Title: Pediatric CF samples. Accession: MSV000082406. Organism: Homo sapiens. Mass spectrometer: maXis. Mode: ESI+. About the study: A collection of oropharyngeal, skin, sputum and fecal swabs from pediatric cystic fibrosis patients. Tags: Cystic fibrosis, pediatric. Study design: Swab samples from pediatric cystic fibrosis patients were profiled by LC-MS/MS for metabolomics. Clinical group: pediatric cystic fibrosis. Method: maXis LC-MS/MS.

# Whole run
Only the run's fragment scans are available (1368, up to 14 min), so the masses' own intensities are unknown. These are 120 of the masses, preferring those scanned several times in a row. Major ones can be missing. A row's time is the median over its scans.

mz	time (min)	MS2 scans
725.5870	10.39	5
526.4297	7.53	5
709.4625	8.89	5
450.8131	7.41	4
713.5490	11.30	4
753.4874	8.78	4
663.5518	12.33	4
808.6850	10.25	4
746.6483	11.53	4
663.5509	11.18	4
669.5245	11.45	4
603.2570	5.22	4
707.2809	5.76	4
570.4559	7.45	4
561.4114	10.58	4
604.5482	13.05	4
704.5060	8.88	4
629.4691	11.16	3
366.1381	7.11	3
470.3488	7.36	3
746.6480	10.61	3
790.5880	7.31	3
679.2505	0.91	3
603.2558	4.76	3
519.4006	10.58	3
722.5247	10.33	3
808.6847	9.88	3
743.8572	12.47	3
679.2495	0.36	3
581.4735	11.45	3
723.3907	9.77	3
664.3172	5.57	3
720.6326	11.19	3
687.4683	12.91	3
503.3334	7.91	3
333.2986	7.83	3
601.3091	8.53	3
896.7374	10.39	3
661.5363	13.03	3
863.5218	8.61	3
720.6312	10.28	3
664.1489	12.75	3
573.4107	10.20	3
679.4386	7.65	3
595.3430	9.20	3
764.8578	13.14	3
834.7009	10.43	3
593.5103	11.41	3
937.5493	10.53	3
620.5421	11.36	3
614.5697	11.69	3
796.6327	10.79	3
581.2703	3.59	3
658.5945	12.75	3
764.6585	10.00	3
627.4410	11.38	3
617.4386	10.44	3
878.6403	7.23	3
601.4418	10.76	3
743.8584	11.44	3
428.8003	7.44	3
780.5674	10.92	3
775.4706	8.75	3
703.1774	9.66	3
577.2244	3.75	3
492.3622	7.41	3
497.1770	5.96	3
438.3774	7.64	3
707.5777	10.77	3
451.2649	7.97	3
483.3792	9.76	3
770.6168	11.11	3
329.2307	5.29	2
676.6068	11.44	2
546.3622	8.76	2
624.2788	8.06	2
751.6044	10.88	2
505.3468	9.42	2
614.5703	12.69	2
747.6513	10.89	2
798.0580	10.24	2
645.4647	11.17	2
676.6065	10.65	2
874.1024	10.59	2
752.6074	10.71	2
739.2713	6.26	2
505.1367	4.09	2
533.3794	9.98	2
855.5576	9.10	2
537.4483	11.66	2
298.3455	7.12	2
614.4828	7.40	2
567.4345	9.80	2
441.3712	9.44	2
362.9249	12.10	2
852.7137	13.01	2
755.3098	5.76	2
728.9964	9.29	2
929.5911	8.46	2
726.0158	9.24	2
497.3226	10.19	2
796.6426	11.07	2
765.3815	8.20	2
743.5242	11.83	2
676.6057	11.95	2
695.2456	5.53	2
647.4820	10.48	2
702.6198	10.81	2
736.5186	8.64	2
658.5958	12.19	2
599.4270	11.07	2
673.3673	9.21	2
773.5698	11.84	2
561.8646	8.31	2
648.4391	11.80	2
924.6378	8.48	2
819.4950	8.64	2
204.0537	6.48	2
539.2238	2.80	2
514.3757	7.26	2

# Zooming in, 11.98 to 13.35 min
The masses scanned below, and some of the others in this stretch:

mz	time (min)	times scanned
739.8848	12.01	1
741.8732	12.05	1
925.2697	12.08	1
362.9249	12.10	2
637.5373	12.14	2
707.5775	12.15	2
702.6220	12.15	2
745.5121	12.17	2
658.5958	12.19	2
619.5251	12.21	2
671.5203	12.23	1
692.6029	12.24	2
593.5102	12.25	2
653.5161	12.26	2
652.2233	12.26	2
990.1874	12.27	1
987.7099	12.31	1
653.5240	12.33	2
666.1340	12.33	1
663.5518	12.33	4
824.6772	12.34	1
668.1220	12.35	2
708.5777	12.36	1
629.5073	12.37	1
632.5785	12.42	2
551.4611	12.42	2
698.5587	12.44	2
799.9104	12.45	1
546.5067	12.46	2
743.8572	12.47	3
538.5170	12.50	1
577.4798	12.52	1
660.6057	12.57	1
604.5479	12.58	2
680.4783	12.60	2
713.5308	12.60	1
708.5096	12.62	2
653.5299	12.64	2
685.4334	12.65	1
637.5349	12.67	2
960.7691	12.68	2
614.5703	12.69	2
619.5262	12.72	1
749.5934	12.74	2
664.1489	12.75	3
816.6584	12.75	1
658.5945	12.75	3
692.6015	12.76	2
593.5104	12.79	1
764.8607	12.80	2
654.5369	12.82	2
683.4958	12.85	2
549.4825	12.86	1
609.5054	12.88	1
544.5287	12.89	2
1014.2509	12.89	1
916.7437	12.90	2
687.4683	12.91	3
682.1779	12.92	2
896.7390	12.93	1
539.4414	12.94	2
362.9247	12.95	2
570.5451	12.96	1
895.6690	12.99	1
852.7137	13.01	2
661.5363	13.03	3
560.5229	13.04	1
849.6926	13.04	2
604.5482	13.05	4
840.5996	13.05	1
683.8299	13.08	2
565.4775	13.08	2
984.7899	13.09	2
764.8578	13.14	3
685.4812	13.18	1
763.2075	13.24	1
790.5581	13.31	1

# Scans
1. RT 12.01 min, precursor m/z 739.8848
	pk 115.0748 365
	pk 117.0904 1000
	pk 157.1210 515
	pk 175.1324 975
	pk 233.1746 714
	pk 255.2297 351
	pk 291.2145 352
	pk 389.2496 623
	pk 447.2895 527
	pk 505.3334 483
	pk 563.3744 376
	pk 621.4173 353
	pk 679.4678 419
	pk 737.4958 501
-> Unassigned.

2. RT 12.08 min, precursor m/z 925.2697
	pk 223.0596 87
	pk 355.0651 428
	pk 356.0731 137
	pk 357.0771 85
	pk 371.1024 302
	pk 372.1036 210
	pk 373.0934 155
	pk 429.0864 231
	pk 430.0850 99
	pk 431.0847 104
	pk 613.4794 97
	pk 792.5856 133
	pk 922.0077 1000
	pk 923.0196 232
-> Reads as siloxane background ion. A better scan would help confirm this. Estimated probability 0.93.

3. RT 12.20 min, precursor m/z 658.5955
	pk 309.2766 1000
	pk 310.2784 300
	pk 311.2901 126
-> Ion formula probably C39H80NO6+. Estimated probability 0.59.
Peak formulas, by exact mass: 309.2766: C20H37O2+
Structure candidates for C39H76O6 [M+NH4]+, most likely first: CCCCCCCCC=CCCCCCCCC(=O)OCCOCCOCCOCCOCCCCCCCCCCCCC (in silico) (15%); other (85%)

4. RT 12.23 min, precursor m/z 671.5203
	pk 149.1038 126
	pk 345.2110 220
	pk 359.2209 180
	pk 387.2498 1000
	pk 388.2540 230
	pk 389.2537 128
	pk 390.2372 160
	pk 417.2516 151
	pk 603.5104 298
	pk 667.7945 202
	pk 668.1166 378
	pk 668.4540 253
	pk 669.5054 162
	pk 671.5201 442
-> Not annotated.

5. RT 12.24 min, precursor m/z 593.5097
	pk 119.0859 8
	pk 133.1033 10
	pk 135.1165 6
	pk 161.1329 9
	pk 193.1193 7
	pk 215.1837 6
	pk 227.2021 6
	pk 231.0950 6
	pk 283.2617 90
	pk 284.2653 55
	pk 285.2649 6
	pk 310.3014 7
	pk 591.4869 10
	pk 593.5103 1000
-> By mass alone: 135.1165 C10H15+, 119.0859 C9H11+.

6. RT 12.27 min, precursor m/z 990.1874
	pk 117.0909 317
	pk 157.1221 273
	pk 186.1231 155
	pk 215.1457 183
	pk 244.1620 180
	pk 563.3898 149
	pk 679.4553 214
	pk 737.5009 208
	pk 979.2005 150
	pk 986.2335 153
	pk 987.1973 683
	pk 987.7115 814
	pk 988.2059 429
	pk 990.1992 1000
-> By mass alone: 157.1221 C9H17O2+, 117.0909 C6H13O2+.

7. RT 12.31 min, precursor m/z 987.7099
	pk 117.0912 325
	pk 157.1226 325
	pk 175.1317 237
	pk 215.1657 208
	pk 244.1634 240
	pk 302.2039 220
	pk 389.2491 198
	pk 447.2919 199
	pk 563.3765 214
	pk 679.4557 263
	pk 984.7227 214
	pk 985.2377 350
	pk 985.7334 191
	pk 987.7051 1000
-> By mass alone: 157.1226 C9H17O2+, 117.0912 C6H13O2+.

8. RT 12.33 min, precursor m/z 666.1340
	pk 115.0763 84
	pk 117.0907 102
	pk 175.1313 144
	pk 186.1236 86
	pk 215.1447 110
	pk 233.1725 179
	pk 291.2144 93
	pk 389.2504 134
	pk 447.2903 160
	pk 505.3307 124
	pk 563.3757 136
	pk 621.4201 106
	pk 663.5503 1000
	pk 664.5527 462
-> By mass alone: 117.0907 C6H13O2+.

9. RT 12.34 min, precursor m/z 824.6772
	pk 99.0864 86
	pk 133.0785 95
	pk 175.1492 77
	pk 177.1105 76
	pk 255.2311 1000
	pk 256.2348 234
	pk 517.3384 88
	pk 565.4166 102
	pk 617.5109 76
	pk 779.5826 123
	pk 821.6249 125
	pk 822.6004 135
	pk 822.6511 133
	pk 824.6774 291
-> Ion formula probably C52H90NO6+.
Peak formulas, by exact mass: 824.6774: C52H90NO6+ (precursor); 617.5109: C39H69O5+; 255.2311: C16H31O2+

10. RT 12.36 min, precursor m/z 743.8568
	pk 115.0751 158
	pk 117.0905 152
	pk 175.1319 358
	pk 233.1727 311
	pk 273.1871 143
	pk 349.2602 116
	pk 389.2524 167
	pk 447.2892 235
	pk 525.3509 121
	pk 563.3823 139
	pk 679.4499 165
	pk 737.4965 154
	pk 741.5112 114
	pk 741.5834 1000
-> By mass alone: 115.0751 C6H11O2+.

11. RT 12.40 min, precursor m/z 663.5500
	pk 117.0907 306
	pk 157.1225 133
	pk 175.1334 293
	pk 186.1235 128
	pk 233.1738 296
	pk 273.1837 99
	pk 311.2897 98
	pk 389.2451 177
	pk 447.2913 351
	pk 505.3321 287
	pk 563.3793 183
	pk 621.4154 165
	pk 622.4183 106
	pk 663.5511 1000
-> By mass alone: 157.1225 C9H17O2+, 117.0907 C6H13O2+.

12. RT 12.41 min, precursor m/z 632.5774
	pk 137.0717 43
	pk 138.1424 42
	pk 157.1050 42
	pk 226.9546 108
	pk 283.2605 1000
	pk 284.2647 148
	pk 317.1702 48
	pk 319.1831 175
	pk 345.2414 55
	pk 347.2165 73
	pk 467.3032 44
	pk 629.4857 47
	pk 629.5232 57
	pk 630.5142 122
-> Ion formula probably C37H78NO6+. A better scan would help confirm this.

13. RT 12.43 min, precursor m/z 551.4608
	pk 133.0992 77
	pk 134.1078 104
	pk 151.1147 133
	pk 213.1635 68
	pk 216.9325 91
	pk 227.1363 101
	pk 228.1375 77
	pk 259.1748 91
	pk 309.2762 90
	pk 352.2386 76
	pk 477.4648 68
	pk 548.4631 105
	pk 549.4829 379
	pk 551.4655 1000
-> Ion formula probably C32H64NaO5+. Another ion of the same compound would help confirm this.

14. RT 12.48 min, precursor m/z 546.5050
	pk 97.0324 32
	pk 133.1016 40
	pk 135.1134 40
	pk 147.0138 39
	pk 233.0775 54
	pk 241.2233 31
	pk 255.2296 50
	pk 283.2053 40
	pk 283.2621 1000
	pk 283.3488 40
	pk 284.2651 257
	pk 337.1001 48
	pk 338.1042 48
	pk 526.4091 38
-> Tentative formulas, best first: C32H68NO5+, score 0.08.

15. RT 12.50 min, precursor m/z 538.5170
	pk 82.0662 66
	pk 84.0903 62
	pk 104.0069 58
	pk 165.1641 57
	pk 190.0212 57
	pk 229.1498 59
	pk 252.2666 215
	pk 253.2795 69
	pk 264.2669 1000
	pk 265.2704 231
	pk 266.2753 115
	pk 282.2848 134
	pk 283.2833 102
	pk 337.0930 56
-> Probably Cer 34:1;O2, C34H67NO3, as [M+H]+. A better scan would help confirm this. Estimated probability 0.72.
Peak formulas, by exact mass: 264.2669: C18H34N+; 252.2666: C17H34N+; 165.1641: C12H21+

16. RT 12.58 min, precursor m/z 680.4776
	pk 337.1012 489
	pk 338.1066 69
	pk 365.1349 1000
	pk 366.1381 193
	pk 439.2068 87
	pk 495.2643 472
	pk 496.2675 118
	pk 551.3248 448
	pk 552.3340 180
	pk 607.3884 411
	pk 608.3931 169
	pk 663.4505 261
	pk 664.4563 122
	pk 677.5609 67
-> Ion formula probably C42H67NO4P+. A better scan would help confirm this.

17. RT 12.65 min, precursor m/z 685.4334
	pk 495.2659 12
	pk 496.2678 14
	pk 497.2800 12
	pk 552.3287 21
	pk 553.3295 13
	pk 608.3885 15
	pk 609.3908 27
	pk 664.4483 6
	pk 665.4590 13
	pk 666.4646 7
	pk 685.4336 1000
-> Ion formula probably C42H63NaO4P+. Another ion of the same compound would help confirm this.

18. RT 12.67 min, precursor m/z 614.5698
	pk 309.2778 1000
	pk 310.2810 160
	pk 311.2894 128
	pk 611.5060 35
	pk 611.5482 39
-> C37H76NO5+; most likely C37H72O5 as [M+NH4]+. No structure assigned. Estimated probability 0.80.
Peak formulas, by exact mass: 309.2778: C20H37O2+

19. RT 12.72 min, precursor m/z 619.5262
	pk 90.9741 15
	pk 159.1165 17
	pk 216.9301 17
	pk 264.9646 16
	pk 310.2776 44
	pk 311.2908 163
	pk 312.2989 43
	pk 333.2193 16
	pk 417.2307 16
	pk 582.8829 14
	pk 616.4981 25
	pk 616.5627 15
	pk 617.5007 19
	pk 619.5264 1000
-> Comes out with scan 18, and the two masses fit one molecule, C37H72O5, as [M+NH4]+ there and [M+Na]+ here. The ion is then C37H72NaO5+.

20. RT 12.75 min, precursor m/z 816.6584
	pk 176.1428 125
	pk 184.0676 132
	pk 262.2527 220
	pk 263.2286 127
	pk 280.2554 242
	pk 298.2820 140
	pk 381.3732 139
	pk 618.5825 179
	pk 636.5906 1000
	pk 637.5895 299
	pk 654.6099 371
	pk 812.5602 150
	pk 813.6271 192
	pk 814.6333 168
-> Ion formula probably C46H90NO10+. A better scan would help confirm this.

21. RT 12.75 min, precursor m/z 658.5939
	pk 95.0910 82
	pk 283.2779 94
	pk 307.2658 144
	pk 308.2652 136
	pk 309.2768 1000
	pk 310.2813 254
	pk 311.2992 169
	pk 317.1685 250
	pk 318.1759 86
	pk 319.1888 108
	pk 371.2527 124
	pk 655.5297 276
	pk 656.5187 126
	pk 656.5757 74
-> No confident match or formula.

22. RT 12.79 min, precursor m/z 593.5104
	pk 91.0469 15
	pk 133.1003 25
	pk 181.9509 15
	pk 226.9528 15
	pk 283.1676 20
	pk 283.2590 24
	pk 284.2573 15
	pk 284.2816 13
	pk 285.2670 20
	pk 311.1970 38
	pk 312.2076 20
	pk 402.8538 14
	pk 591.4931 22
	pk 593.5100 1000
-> By mass alone: 133.1003 C10H13+.

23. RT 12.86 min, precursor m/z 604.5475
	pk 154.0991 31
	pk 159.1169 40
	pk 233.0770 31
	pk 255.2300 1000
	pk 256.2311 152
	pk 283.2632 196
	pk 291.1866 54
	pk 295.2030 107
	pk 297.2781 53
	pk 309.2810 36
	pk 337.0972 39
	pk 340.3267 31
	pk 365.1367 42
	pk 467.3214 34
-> Ion formula probably C35H74NO6+. Estimated probability 0.66.
Peak formulas, by exact mass: 297.2781: C19H37O2+; 283.2632: C18H35O2+; 255.2300: C16H31O2+
Structure candidates for C35H70O6 [M+NH4]+, most likely first: CCCCCCCCCCCCCOCCOCCOCCOCCOC(=O)CCCCCCCCCCCCC (in silico) (17%); other (83%)

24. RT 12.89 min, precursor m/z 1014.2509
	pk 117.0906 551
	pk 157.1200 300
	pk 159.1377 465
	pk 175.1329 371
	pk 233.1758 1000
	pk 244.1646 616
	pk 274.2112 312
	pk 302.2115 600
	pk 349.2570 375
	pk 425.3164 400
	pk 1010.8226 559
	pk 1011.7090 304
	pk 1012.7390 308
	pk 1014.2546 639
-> By mass alone: 159.1377 C9H19O2+.

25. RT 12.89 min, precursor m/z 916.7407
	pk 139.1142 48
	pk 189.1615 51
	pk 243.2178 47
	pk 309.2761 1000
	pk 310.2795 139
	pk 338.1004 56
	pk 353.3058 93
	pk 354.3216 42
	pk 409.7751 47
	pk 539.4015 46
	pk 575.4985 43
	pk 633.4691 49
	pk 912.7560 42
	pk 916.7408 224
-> Ion formula probably C59H98NO6+. A better scan would help confirm this.

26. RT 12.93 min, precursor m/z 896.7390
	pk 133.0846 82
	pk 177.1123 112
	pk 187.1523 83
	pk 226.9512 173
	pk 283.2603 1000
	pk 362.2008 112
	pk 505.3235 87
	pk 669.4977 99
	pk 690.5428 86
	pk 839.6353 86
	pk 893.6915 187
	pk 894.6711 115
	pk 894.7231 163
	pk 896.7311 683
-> Not annotated.

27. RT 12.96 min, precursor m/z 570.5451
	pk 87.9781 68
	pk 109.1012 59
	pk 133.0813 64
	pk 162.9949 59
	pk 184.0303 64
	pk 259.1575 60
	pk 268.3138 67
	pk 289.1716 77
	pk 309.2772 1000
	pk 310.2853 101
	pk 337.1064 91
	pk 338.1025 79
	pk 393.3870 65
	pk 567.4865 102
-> Ion formula probably C35H72NO4+. A better scan would help confirm this. Estimated probability 0.73.
Peak formulas, by exact mass: 309.2772: C20H37O2+; 109.1012: C8H13+

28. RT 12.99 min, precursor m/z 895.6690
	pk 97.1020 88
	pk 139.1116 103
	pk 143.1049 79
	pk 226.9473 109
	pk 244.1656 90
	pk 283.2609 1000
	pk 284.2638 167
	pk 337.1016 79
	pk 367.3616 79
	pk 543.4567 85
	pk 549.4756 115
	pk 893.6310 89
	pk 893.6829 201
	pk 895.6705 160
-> By mass alone: 139.1116 C9H15O+.

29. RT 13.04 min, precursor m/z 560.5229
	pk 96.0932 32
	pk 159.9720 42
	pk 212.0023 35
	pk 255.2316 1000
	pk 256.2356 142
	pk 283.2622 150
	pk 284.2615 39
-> C33H70NO5+; most likely C33H66O5 as [M+NH4]+. No structure assigned. A better scan would help confirm this. Estimated probability 0.86.
Peak formulas, by exact mass: 283.2622: C18H35O2+; 255.2316: C16H31O2+

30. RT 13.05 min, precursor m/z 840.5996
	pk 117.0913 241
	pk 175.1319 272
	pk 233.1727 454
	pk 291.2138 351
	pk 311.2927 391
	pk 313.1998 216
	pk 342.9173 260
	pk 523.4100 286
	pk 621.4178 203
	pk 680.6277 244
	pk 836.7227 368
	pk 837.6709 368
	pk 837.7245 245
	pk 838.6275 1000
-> By mass alone: 117.0913 C6H13O2+.

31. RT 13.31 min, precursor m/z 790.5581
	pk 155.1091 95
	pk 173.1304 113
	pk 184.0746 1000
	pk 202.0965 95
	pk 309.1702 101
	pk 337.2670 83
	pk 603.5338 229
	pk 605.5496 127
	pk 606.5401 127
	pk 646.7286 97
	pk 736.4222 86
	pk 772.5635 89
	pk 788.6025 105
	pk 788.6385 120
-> C42H81NO10P+; most likely C42H80NO10P as [M+H]+. No structure assigned. Estimated probability 0.77.
Peak formulas, by exact mass: 605.5496: C39H73O4+; 603.5338: C39H71O4+; 309.1702: C17H25O5+

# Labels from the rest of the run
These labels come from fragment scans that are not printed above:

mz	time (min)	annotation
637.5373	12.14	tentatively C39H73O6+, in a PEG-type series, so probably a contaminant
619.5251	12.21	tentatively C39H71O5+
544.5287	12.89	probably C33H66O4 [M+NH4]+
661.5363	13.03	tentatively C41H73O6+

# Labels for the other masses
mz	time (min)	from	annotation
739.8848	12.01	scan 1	unlabelled
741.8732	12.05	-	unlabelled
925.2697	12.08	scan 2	probably a siloxane background ion
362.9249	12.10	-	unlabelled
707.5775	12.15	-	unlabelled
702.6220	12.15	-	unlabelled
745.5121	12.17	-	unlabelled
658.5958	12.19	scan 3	tentatively C39H80NO6+
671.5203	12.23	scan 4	unlabelled
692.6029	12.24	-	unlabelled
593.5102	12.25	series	probably an ethoxylated polymer, in a series with steps of C2H4O
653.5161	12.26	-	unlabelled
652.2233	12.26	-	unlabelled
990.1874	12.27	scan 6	unlabelled
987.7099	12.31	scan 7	unlabelled
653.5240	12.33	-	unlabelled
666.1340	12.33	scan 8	unlabelled
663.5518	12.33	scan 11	unlabelled
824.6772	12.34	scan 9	tentatively C52H90NO6+
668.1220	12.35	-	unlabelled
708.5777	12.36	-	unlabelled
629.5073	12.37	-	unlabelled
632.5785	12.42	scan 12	tentatively C37H78NO6+, in a PEG-type series, so probably a contaminant
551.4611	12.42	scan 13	tentatively C32H64NaO5+
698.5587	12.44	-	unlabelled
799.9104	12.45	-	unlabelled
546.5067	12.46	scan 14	unlabelled
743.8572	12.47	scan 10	unlabelled
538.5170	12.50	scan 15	likely Cer 34:1;O2, C34H67NO3 [M+H]+
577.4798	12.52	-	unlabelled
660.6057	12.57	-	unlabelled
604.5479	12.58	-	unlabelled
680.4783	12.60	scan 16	tentatively C42H67NO4P+
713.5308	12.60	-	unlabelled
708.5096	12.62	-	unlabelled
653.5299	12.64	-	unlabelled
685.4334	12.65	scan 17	tentatively C42H63NaO4P+
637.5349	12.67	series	probably an ethoxylated polymer, in a series with steps of C2H4O
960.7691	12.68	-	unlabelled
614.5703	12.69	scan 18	probably C37H72O5 [M+NH4]+
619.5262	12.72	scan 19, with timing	probably [M+Na]+ of the molecule that gives 614.5703 (C37H72O5)
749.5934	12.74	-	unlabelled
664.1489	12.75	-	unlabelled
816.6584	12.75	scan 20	tentatively C46H90NO10+
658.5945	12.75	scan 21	unlabelled
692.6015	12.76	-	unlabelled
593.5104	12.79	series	probably an ethoxylated polymer, in a series with steps of C2H4O
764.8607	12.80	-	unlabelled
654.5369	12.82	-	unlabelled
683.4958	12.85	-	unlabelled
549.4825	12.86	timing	probably [M+Na]+ of the molecule that gives 544.5287 (C33H66O4)
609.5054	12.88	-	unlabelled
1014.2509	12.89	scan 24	unlabelled
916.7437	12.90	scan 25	tentatively C59H98NO6+
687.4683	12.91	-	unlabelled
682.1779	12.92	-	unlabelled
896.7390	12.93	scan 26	unlabelled
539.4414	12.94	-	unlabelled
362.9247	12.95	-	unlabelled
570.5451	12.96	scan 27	tentatively C35H72NO4+
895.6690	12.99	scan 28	unlabelled
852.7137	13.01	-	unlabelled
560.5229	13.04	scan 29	probably C33H66O5 [M+NH4]+
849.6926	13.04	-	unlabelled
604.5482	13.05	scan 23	tentatively C35H74NO6+
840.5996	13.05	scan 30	unlabelled
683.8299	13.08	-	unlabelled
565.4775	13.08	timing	probably [M+Na]+ of the molecule that gives 560.5229 (C33H66O5)
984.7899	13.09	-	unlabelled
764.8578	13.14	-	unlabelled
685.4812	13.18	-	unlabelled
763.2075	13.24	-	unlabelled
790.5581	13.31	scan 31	probably C42H80NO10P [M+H]+

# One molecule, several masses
- At 12.69 min, 2 masses probably come from one molecule, C37H72O5: 614.5703 [M+NH4]+ and 619.5262 [M+Na]+.
- At 12.89 min, 2 masses probably come from one molecule, C33H66O4: 544.5287 [M+NH4]+ and 549.4825 [M+Na]+.
- At 13.04 min, 2 masses probably come from one molecule, C33H66O5: 560.5229 [M+NH4]+ and 565.4775 [M+Na]+.